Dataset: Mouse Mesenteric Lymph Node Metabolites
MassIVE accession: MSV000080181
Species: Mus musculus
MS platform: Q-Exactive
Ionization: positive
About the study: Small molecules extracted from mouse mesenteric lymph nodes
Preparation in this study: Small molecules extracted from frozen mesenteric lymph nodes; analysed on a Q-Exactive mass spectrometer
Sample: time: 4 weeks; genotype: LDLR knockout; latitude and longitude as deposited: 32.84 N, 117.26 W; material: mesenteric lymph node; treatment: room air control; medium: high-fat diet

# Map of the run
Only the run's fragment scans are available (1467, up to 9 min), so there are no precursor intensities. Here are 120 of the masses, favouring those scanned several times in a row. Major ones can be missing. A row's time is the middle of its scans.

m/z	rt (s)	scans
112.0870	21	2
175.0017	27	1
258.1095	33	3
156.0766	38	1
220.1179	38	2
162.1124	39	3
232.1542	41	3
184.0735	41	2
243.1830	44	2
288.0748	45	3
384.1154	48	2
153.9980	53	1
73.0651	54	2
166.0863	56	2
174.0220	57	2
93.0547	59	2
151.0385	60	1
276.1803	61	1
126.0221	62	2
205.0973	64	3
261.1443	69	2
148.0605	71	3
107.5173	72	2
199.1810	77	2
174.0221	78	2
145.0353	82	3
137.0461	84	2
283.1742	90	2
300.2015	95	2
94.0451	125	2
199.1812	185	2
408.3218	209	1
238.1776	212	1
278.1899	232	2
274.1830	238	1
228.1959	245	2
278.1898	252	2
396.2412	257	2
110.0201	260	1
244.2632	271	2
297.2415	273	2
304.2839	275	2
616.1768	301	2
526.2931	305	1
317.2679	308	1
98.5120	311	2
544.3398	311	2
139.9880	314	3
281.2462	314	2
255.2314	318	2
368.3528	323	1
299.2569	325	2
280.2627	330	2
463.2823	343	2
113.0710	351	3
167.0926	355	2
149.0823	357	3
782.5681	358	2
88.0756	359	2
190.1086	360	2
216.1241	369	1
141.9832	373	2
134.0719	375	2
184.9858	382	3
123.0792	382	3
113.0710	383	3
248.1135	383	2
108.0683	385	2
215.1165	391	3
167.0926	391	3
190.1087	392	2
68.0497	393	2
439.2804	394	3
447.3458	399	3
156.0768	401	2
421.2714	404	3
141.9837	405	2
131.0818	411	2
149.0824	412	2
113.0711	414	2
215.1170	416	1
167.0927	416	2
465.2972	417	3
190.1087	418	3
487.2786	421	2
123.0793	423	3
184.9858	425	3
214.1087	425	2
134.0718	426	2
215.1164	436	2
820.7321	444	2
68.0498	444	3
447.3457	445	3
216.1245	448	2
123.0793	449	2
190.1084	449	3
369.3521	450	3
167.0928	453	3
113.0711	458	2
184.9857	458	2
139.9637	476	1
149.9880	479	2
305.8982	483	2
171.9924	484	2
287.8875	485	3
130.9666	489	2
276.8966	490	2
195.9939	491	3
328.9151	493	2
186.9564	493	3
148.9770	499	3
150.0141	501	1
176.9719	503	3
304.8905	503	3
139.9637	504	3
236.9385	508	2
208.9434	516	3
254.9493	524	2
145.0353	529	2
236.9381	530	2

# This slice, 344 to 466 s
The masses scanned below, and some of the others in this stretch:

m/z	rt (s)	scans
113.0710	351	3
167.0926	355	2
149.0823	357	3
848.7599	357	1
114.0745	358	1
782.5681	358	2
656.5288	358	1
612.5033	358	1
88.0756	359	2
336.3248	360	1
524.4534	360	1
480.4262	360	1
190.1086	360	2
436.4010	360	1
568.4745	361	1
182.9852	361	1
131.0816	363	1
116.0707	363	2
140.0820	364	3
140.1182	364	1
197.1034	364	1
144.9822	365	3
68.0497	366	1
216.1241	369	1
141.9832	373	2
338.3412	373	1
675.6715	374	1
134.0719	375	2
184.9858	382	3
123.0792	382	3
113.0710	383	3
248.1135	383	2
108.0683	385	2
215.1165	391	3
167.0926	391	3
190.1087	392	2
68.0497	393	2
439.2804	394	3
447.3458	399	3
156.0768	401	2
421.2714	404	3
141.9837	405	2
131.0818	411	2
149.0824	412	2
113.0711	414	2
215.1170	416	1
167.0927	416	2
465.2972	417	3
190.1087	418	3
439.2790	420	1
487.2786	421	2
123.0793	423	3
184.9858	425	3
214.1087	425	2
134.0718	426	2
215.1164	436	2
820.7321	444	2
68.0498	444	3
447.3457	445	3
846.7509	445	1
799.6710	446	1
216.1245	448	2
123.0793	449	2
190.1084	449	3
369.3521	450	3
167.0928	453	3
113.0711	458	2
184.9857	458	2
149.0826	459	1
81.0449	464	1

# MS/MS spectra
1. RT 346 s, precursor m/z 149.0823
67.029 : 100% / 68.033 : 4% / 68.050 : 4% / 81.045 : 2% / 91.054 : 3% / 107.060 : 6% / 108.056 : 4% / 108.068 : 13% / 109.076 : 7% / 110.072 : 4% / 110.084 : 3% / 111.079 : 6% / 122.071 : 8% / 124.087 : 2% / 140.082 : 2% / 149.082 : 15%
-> C7H9N4+; most likely C7H8N4 as [M+H]+. No structure assigned.
Candidates for C7H8N4 [M+H]+, with the chance of each: (2,6-dimethylpyrimidin-4-yl)cyanamide, Cc1cc(NC#N)nc(C)n1 40%; (4,6-Dimethylpyrimidin-2-yl)cyanamide, Cc1cc(C)nc(NC#N)n1 14%; 5,7-dimethyl-[1,2,4]triazolo[1,5-a]pyrimidine, Cc1cc(C)n2ncnc2n1 10%; none of these 36%
Annotated peaks: 67.029 C3H3N2+ loss of C4H6N2; 107.060 C6H7N2+ loss of CH2N2; 108.056 C5H6N3+ loss of C2H3N; 108.068 C6H8N2+•; 109.076 C6H9N2+ loss of CN2; 122.071 C6H8N3+ loss of HCN; 149.082 C7H9N4+ (precursor)

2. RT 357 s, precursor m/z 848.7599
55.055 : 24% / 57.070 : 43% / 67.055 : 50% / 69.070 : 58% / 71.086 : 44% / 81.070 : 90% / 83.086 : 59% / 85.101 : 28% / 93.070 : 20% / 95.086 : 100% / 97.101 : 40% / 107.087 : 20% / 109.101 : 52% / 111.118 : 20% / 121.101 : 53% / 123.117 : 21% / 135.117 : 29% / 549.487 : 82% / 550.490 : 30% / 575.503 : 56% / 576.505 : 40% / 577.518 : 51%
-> By mass alone: 135.117 C10H15+, 123.117 C9H15+, 121.101 C9H13+, 109.101 C8H13+, 97.101 C7H13+, 95.086 C7H11+, 93.070 C7H9+, 85.101 C6H13+, 83.086 C6H11+, 81.070 C6H9+, 71.086 C5H11+, 69.070 C5H9+, 67.055 C5H7+, 57.070 C4H9+, 55.055 C4H7+.

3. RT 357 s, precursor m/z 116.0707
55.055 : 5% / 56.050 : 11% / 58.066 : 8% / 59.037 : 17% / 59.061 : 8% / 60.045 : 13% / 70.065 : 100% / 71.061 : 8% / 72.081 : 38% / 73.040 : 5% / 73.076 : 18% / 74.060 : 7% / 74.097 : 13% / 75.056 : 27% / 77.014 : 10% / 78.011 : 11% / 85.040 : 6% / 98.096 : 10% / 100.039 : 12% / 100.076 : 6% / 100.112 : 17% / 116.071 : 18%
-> [M+H]+ of C5H9NO2, probably Proline, O=C(O)C1CCCN1.
Candidates for C5H9NO2 [M+H]+, with the chance of each: Proline, O=C(O)C1CCCN1 71%; 2-(prop-1-enylamino)acetic acid, CC=CNCC(=O)O 5%; none of these 24%
Annotated peaks: 55.055 C4H7+ loss of CH3NO2; 56.050 C3H6N+ loss of C2H4O2; 58.066 C3H8N+ loss of C2H2O2; 60.045 C2H6NO+ loss of C3H4O; 70.065 C4H8N+ pyrrolinium (proline/pyrrolidine immonium); 72.081 C4H10N+ loss of CO2; 74.060 C3H8NO+ loss of C2H2O; 100.039 C4H6NO2+ loss of CH4; 116.071 C5H10NO2+ (precursor)

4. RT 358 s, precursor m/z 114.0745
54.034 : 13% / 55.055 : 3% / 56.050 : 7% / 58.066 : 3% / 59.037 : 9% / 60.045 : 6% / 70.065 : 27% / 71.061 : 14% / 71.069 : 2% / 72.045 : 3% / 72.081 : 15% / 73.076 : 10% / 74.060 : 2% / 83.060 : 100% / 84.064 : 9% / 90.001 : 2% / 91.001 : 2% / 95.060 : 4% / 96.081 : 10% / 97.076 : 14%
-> Tentative composition C5H9N2O+. The selected precursor is its M+1 isotope peak.

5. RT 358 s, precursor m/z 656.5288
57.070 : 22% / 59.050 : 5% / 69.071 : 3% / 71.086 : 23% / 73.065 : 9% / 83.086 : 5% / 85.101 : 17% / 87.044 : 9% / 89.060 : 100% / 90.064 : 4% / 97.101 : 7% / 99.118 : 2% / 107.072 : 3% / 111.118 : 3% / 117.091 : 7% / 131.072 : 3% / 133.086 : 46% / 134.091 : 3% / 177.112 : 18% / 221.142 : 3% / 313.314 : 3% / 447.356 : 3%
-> [M+NH4]+ of C34H70O10; probably CCCCCCCCCCCCCCCCOCCOCCOCCOCCOCCOCCOCCOCCOCCO or a near isomer.
Annotated peaks: 57.070 C4H9+; 59.050 C3H7O+; 71.086 C5H11+; 73.065 C4H9O+; 83.086 C6H11+; 85.101 C6H13+; 87.044 C4H7O2+; 97.101 C7H13+; 117.091 C6H13O2+

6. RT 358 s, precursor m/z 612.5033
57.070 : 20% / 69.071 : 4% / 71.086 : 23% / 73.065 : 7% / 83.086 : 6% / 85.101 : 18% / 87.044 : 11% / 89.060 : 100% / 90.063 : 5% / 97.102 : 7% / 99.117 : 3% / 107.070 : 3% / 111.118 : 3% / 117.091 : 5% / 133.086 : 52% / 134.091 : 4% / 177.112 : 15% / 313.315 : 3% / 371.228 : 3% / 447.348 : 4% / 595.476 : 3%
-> [M+NH4]+ of C32H66O9; a weak lead is CCCCCCCCCCCCOCCOCCOCCOCCOCCOCCOCCOCCOCCCC or something close to it. Class: Organooxygen compounds.
Annotated peaks: 57.070 C4H9+; 71.086 C5H11+; 73.065 C4H9O+; 83.086 C6H11+; 85.101 C6H13+; 87.044 C4H7O2+; 97.102 C7H13+; 117.091 C6H13O2+

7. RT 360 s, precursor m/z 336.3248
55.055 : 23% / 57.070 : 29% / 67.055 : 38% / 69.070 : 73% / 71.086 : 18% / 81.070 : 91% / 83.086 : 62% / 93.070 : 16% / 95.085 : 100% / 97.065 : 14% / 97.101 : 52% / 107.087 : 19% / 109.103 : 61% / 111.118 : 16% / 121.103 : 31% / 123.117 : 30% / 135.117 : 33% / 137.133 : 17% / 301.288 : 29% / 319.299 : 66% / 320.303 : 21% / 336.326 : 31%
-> A weak lead: FA 22:2 amide, C22H41NO, [M+H]+.
Annotated peaks: 55.055 C4H7+; 57.070 C4H9+; 67.055 C5H7+; 69.070 C5H9+; 71.086 C5H11+; 81.070 C6H9+; 83.086 C6H11+; 93.070 C7H9+; 95.085 C7H11+; 97.065 C6H9O+; 97.101 C7H13+; 123.117 C9H15+; 135.117 C10H15+; 137.133 C10H17+; 301.288 C22H37+ loss of H2O + NH3; 319.299 C22H39O+ loss of NH3; 336.326 C22H42NO+ (precursor)

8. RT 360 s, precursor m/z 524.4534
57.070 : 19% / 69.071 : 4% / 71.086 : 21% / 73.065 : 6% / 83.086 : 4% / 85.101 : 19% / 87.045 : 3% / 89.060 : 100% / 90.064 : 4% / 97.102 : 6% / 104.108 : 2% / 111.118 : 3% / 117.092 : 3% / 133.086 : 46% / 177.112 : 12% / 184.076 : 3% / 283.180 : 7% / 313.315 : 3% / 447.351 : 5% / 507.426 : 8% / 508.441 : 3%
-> [M+NH4]+ of C28H58O7; a weak lead is CCCCCCCCCCCCCCCCOCCOCCOCCOCCOCCOCCO or something close to it. Class: Organooxygen compounds.
Annotated peaks: 57.070 C4H9+; 71.086 C5H11+; 73.065 C4H9O+; 83.086 C6H11+; 85.101 C6H13+; 97.102 C7H13+; 507.426 C28H59O7+ loss of NH3

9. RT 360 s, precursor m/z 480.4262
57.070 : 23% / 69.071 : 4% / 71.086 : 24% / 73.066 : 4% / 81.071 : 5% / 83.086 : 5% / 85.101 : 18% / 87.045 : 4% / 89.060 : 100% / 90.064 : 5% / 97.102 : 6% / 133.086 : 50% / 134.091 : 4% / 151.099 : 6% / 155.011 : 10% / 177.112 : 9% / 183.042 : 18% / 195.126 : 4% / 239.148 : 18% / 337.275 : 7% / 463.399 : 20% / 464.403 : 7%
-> C26H58NO6+; most likely C26H54O6 as [M+NH4]+. No structure assigned.
Candidates for C26H54O6 [M+NH4]+, with the chance of each: 2-[2-[2-[2-(2-hexadecoxyethoxy)ethoxy]ethoxy]ethoxy]ethanol, CCCCCCCCCCCCCCCCOCCOCCOCCOCCOCCO 48%; none of these 52%
Annotated peaks: 57.070 C4H9+; 69.071 C5H9+; 71.086 C5H11+; 73.066 C4H9O+; 81.071 C6H9+; 83.086 C6H11+; 85.101 C6H13+; 239.148 C10H23O6+; 463.399 C26H55O6+ loss of NH3

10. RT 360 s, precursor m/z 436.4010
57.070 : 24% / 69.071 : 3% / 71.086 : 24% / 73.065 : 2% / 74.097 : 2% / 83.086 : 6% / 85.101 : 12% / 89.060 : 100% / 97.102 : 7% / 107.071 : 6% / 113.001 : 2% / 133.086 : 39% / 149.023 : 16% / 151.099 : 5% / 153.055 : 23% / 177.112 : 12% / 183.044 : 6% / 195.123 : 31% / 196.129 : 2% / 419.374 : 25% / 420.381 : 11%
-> [M+NH4]+ of C24H50O5; a weak lead is 2-[2-[2-(2-hexadecoxyethoxy)ethoxy]ethoxy]ethanol, CCCCCCCCCCCCCCCCOCCOCCOCCOCCO or something close to it. Class: Organooxygen compounds.
Annotated peaks: 57.070 C4H9+; 71.086 C5H11+; 83.086 C6H11+; 85.101 C6H13+; 97.102 C7H13+; 107.071 C4H11O3+; 195.123 C8H19O5+; 419.374 C24H51O5+ loss of NH3

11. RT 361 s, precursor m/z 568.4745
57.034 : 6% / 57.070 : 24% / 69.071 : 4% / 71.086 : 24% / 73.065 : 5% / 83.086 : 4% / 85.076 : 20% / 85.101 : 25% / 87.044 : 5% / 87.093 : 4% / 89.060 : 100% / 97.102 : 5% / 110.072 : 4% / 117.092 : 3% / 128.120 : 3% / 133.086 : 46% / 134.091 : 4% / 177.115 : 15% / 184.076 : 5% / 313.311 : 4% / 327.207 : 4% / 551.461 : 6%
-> [M+NH4]+ of C30H62O8; a weak lead is CCCCCCCCCCCCCCCCOCCOCCOCCOCCOCCOCCOCCO or something close to it. Class: Organooxygen compounds.
Annotated peaks: 57.034 C3H5O+; 57.070 C4H9+; 71.086 C5H11+; 73.065 C4H9O+; 83.086 C6H11+; 85.101 C6H13+; 87.044 C4H7O2+; 97.102 C7H13+

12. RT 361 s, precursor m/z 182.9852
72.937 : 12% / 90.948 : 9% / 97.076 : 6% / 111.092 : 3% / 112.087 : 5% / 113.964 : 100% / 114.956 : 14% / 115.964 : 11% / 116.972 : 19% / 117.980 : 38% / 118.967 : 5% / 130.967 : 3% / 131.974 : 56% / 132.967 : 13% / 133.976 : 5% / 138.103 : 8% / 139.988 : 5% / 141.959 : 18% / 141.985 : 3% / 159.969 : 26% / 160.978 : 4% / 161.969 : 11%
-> Likely inorganic or metal-containing ion.

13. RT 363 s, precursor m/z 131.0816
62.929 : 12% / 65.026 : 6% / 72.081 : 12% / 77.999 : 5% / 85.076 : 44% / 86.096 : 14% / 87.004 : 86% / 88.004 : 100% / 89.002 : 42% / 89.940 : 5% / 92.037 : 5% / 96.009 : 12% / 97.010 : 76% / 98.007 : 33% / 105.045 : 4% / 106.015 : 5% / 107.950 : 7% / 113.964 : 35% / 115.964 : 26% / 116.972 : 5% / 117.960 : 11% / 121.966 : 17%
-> Tentative composition C5H11N2O2+. Some main peaks are unassigned, so the spectrum may be mixed.

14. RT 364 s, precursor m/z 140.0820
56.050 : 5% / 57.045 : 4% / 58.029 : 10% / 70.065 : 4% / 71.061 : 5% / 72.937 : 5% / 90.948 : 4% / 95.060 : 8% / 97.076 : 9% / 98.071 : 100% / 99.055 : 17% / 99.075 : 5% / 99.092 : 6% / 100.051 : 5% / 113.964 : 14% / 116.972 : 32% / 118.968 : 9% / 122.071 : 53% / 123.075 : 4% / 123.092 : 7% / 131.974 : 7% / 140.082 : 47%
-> C6H10N3O+; most likely C6H9N3O as [M+H]+. No structure assigned.
Annotated peaks: 56.050 C3H6N+ loss of C3H4N2O; 57.045 C2H5N2+ loss of C4H5NO; 58.029 C2H4NO+ loss of C4H6N2; 70.065 C4H8N+ loss of C2H2N2O; 71.061 C3H7N2+ loss of C3H3NO; 95.060 C5H7N2+ loss of CH3NO; 97.076 C5H9N2+ loss of HNCO; 98.071 C4H8N3+ loss of C2H2O; 99.055 C4H7N2O+ loss of C2H3N; 100.051 C3H6N3O+ loss of C3H4; 122.071 C6H8N3+ loss of H2O; 140.082 C6H10N3O+ (precursor)

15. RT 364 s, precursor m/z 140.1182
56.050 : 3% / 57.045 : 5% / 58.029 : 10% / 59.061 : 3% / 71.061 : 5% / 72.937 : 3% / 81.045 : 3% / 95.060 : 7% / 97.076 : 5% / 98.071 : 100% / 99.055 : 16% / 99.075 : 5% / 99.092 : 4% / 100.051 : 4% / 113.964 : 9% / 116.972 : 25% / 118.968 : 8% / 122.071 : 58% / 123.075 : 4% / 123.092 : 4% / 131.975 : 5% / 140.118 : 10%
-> C7H14N3+; most likely C7H13N3 as [M+H]+. No structure assigned.

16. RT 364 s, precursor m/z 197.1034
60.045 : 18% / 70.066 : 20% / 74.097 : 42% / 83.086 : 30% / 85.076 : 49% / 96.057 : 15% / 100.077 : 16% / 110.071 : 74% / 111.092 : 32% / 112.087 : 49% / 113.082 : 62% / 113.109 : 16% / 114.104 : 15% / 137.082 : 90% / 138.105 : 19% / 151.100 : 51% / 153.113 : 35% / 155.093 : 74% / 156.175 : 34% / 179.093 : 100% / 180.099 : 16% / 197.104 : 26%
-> C8H13N4O2+; most likely C8H12N4O2 as [M+H]+. No structure assigned.
Annotated peaks: 60.045 C2H6NO+; 70.066 C4H8N+; 83.086 C6H11+; 85.076 C4H9N2+; 100.077 C5H10NO+ loss of C3H3N3O; 110.071 C5H8N3+ loss of C3H5NO2; 111.092 C6H11N2+ loss of C2H2N2O2; 112.087 C5H10N3+ loss of C3H3NO2; 113.082 C4H9N4+ loss of C4H4O2; 114.104 C5H12N3+ loss of C3HNO2; 137.082 C6H9N4+ loss of C2H4O2; 153.113 C7H13N4+ loss of CO2; 155.093 C6H11N4O+ loss of C2H2O; 179.093 C8H11N4O+ loss of H2O; 197.104 C8H13N4O2+ (precursor)

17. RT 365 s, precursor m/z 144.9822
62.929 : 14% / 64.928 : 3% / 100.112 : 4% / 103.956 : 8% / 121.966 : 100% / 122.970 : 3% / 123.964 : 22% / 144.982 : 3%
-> Likely inorganic or metal-containing ion.

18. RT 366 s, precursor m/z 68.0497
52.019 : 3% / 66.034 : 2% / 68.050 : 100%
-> C4H6N+; most likely C4H5N as [M+H]+. No structure assigned.
Candidates for C4H5N [M+H]+, with the chance of each: Pyrrole, c1cc[nH]c1 12%; none of these 88%
Annotated peaks: 52.019 C3H2N+ loss of CH4; 68.050 C4H6N+ (precursor)

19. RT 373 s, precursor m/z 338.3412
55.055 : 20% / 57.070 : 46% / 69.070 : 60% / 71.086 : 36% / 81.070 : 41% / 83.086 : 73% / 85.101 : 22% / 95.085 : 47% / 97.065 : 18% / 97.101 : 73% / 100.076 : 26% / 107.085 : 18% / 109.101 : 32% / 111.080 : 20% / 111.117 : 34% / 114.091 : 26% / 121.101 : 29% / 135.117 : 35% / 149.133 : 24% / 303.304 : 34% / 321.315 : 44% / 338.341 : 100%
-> The ion is C22H44NO+. Possibly formed in the source.
Annotated peaks: 55.055 C4H7+; 57.070 C4H9+; 69.070 C5H9+; 71.086 C5H11+; 81.070 C6H9+; 83.086 C6H11+; 85.101 C6H13+; 95.085 C7H11+; 97.065 C6H9O+; 97.101 C7H13+; 100.076 C5H10NO+; 107.085 C8H11+; 109.101 C8H13+; 111.080 C7H11O+; 111.117 C8H15+; 114.091 C6H12NO+; 121.101 C9H13+; 135.117 C10H15+; 149.133 C11H17+; 303.304 C22H39+ loss of H2O + NH3; 321.315 C22H41O+ loss of NH3; 338.341 C22H44NO+ (precursor)

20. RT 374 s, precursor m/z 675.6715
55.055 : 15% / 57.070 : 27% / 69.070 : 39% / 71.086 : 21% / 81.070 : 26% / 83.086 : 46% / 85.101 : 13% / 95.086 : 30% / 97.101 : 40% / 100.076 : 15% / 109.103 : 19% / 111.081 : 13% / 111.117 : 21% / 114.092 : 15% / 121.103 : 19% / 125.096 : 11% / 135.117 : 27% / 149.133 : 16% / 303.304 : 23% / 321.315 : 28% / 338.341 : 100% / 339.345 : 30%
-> The ion is C44H87N2O2+. Class: Fatty Acyls.
Annotated peaks: 55.055 C4H7+; 57.070 C4H9+; 69.070 C5H9+; 71.086 C5H11+; 81.070 C6H9+; 83.086 C6H11+; 85.101 C6H13+; 95.086 C7H11+; 97.101 C7H13+; 100.076 C5H10NO+; 111.081 C7H11O+; 111.117 C8H15+; 114.092 C6H12NO+; 125.096 C8H13O+; 135.117 C10H15+; 149.133 C11H17+; 303.304 C22H39+; 321.315 C22H41O+; 338.341 C22H44NO+

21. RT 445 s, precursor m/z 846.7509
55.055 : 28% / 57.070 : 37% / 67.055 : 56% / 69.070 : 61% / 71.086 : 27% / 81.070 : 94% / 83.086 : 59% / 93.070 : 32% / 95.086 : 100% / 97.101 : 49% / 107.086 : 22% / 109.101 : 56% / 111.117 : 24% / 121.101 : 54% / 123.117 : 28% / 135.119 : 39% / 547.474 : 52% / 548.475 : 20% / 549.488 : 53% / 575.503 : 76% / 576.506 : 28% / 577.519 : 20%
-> Lipid: TG 50:3 (C53H96O6, [M+NH4]+).
Annotated peaks: 55.055 C4H7+; 57.070 C4H9+; 67.055 C5H7+; 69.070 C5H9+; 71.086 C5H11+; 81.070 C6H9+; 83.086 C6H11+; 93.070 C7H9+; 95.086 C7H11+; 97.101 C7H13+; 107.086 C8H11+; 109.101 C8H13+; 111.117 C8H15+; 121.101 C9H13+; 123.117 C9H15+; 547.474 C35H63O4+; 549.488 C35H65O4+; 575.503 C37H67O4+; 577.519 C37H69O4+

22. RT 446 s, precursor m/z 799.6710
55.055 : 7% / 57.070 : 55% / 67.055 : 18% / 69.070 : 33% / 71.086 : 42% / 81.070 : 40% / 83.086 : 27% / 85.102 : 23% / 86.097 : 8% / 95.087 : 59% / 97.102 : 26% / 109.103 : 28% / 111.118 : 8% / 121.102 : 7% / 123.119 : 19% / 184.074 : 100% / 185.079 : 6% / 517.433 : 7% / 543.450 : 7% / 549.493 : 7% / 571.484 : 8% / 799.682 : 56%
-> [M+H]+ of SM 41:2;O2, C46H91N2O6P (rule-based lipid annotation).
Annotated peaks: 55.055 C4H7+; 57.070 C4H9+; 67.055 C5H7+; 69.070 C5H9+; 71.086 C5H11+; 81.070 C6H9+; 83.086 C6H11+; 85.102 C6H13+; 86.097 C5H12N+; 95.087 C7H11+; 97.102 C7H13+; 121.102 C9H13+; 184.074 C5H15NO4P+; 571.484 C34H68O4P+

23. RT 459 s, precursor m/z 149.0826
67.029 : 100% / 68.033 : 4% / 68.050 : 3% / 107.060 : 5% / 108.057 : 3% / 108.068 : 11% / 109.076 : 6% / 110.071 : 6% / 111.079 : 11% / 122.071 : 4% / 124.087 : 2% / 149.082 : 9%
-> The ion is C7H9N4+.
Candidates for C7H8N4 [M+H]+, with the chance of each: (2,6-dimethylpyrimidin-4-yl)cyanamide, Cc1cc(NC#N)nc(C)n1 13%; (4,6-Dimethylpyrimidin-2-yl)cyanamide, Cc1cc(C)nc(NC#N)n1 12%; 5,7-dimethyl-[1,2,4]triazolo[1,5-a]pyrimidine, Cc1cc(C)n2ncnc2n1 9%; none of these 66%
Annotated peaks: 67.029 C3H3N2+ loss of C4H6N2; 107.060 C6H7N2+ loss of CH2N2; 108.068 C6H8N2+•; 109.076 C6H9N2+ loss of CN2; 110.071 C5H8N3+ loss of C2HN; 122.071 C6H8N3+ loss of HCN; 149.082 C7H9N4+ (precursor)

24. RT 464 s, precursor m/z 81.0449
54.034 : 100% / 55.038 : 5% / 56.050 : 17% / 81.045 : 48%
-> C4H5N2+; most likely C4H4N2 as [M+H]+. No structure assigned.
Annotated peaks: 54.034 C3H4N+ loss of HCN; 81.045 C4H5N2+ (precursor)

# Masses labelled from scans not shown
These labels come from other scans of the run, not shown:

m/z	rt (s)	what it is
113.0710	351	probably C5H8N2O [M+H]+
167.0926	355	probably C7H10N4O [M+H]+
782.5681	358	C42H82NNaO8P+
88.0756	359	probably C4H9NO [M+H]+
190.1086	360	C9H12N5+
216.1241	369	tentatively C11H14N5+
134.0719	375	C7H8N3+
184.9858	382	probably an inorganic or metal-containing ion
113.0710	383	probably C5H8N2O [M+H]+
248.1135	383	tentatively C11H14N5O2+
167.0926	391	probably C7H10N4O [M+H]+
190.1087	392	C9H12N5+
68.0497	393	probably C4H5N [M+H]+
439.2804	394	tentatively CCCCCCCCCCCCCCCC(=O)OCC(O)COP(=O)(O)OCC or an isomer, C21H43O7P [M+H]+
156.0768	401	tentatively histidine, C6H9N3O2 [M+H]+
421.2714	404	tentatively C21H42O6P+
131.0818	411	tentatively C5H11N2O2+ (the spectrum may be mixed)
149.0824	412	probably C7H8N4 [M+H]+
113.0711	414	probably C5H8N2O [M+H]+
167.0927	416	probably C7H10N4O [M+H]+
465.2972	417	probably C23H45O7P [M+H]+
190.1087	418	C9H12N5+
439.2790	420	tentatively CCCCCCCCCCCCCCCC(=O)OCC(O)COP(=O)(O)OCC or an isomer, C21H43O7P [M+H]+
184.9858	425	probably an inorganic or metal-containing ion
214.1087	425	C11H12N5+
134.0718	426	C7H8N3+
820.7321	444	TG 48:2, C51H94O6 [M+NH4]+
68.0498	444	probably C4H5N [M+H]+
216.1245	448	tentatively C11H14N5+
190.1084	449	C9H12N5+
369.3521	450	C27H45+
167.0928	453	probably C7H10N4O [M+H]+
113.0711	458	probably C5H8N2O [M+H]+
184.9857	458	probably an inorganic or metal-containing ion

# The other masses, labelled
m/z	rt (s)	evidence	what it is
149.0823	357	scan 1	probably C7H8N4 [M+H]+
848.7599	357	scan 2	no label
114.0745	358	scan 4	perhaps an isotope peak of C5H9N2O+
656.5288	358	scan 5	likely CCCCCCCCCCCCCCCCOCCOCCOCCOCCOCCOCCOCCOCCOCCO or an isomer, C34H70O10 [M+NH4]+, usually a lab contaminant
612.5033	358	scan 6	tentatively CCCCCCCCCCCCOCCOCCOCCOCCOCCOCCOCCOCCOCCCC or an isomer, C32H66O9 [M+NH4]+, usually a lab contaminant
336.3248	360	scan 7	tentatively FA 22:2 amide, C22H41NO [M+H]+, usually a lab contaminant
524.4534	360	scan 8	tentatively CCCCCCCCCCCCCCCCOCCOCCOCCOCCOCCOCCO or an isomer, C28H58O7 [M+NH4]+, usually a lab contaminant
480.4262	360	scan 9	probably C26H54O6 [M+NH4]+
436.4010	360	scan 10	tentatively 2-[2-[2-(2-hexadecoxyethoxy)ethoxy]ethoxy]ethanol or an isomer, C24H50O5 [M+NH4]+, usually a lab contaminant
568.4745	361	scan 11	tentatively CCCCCCCCCCCCCCCCOCCOCCOCCOCCOCCOCCOCCO or an isomer, C30H62O8 [M+NH4]+, usually a lab contaminant
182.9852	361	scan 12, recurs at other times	probably an inorganic or metal-containing ion (perhaps background, or a peak's tail)
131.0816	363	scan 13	tentatively C5H11N2O2+ (the spectrum may be mixed)
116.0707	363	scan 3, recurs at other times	likely Proline, C5H9NO2 [M+H]+ (perhaps background, or a peak's tail)
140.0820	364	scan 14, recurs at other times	probably C6H9N3O [M+H]+ (perhaps background, or a peak's tail)
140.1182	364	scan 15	probably C7H13N3 [M+H]+
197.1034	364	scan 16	probably C8H12N4O2 [M+H]+
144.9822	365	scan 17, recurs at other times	probably an inorganic or metal-containing ion (perhaps background, or a peak's tail)
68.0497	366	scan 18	probably C4H5N [M+H]+
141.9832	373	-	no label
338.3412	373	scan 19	C22H44NO+
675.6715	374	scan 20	C44H87N2O2+
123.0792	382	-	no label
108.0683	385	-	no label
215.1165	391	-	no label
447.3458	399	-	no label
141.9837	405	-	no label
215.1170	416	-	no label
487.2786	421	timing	probably [M+Na]+ of the molecule that gives 465.2972 (C23H45O7P)
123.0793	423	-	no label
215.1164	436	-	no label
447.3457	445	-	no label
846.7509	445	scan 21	TG 50:3, C53H96O6 [M+NH4]+
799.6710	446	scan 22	SM 41:2;O2, C46H91N2O6P [M+H]+
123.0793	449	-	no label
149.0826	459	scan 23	C7H9N4+
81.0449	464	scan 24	probably C4H4N2 [M+H]+

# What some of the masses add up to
- At 417 s, 2 masses probably come from one molecule, C23H45O7P: 465.2972 [M+H]+ and 487.2786 [M+Na]+.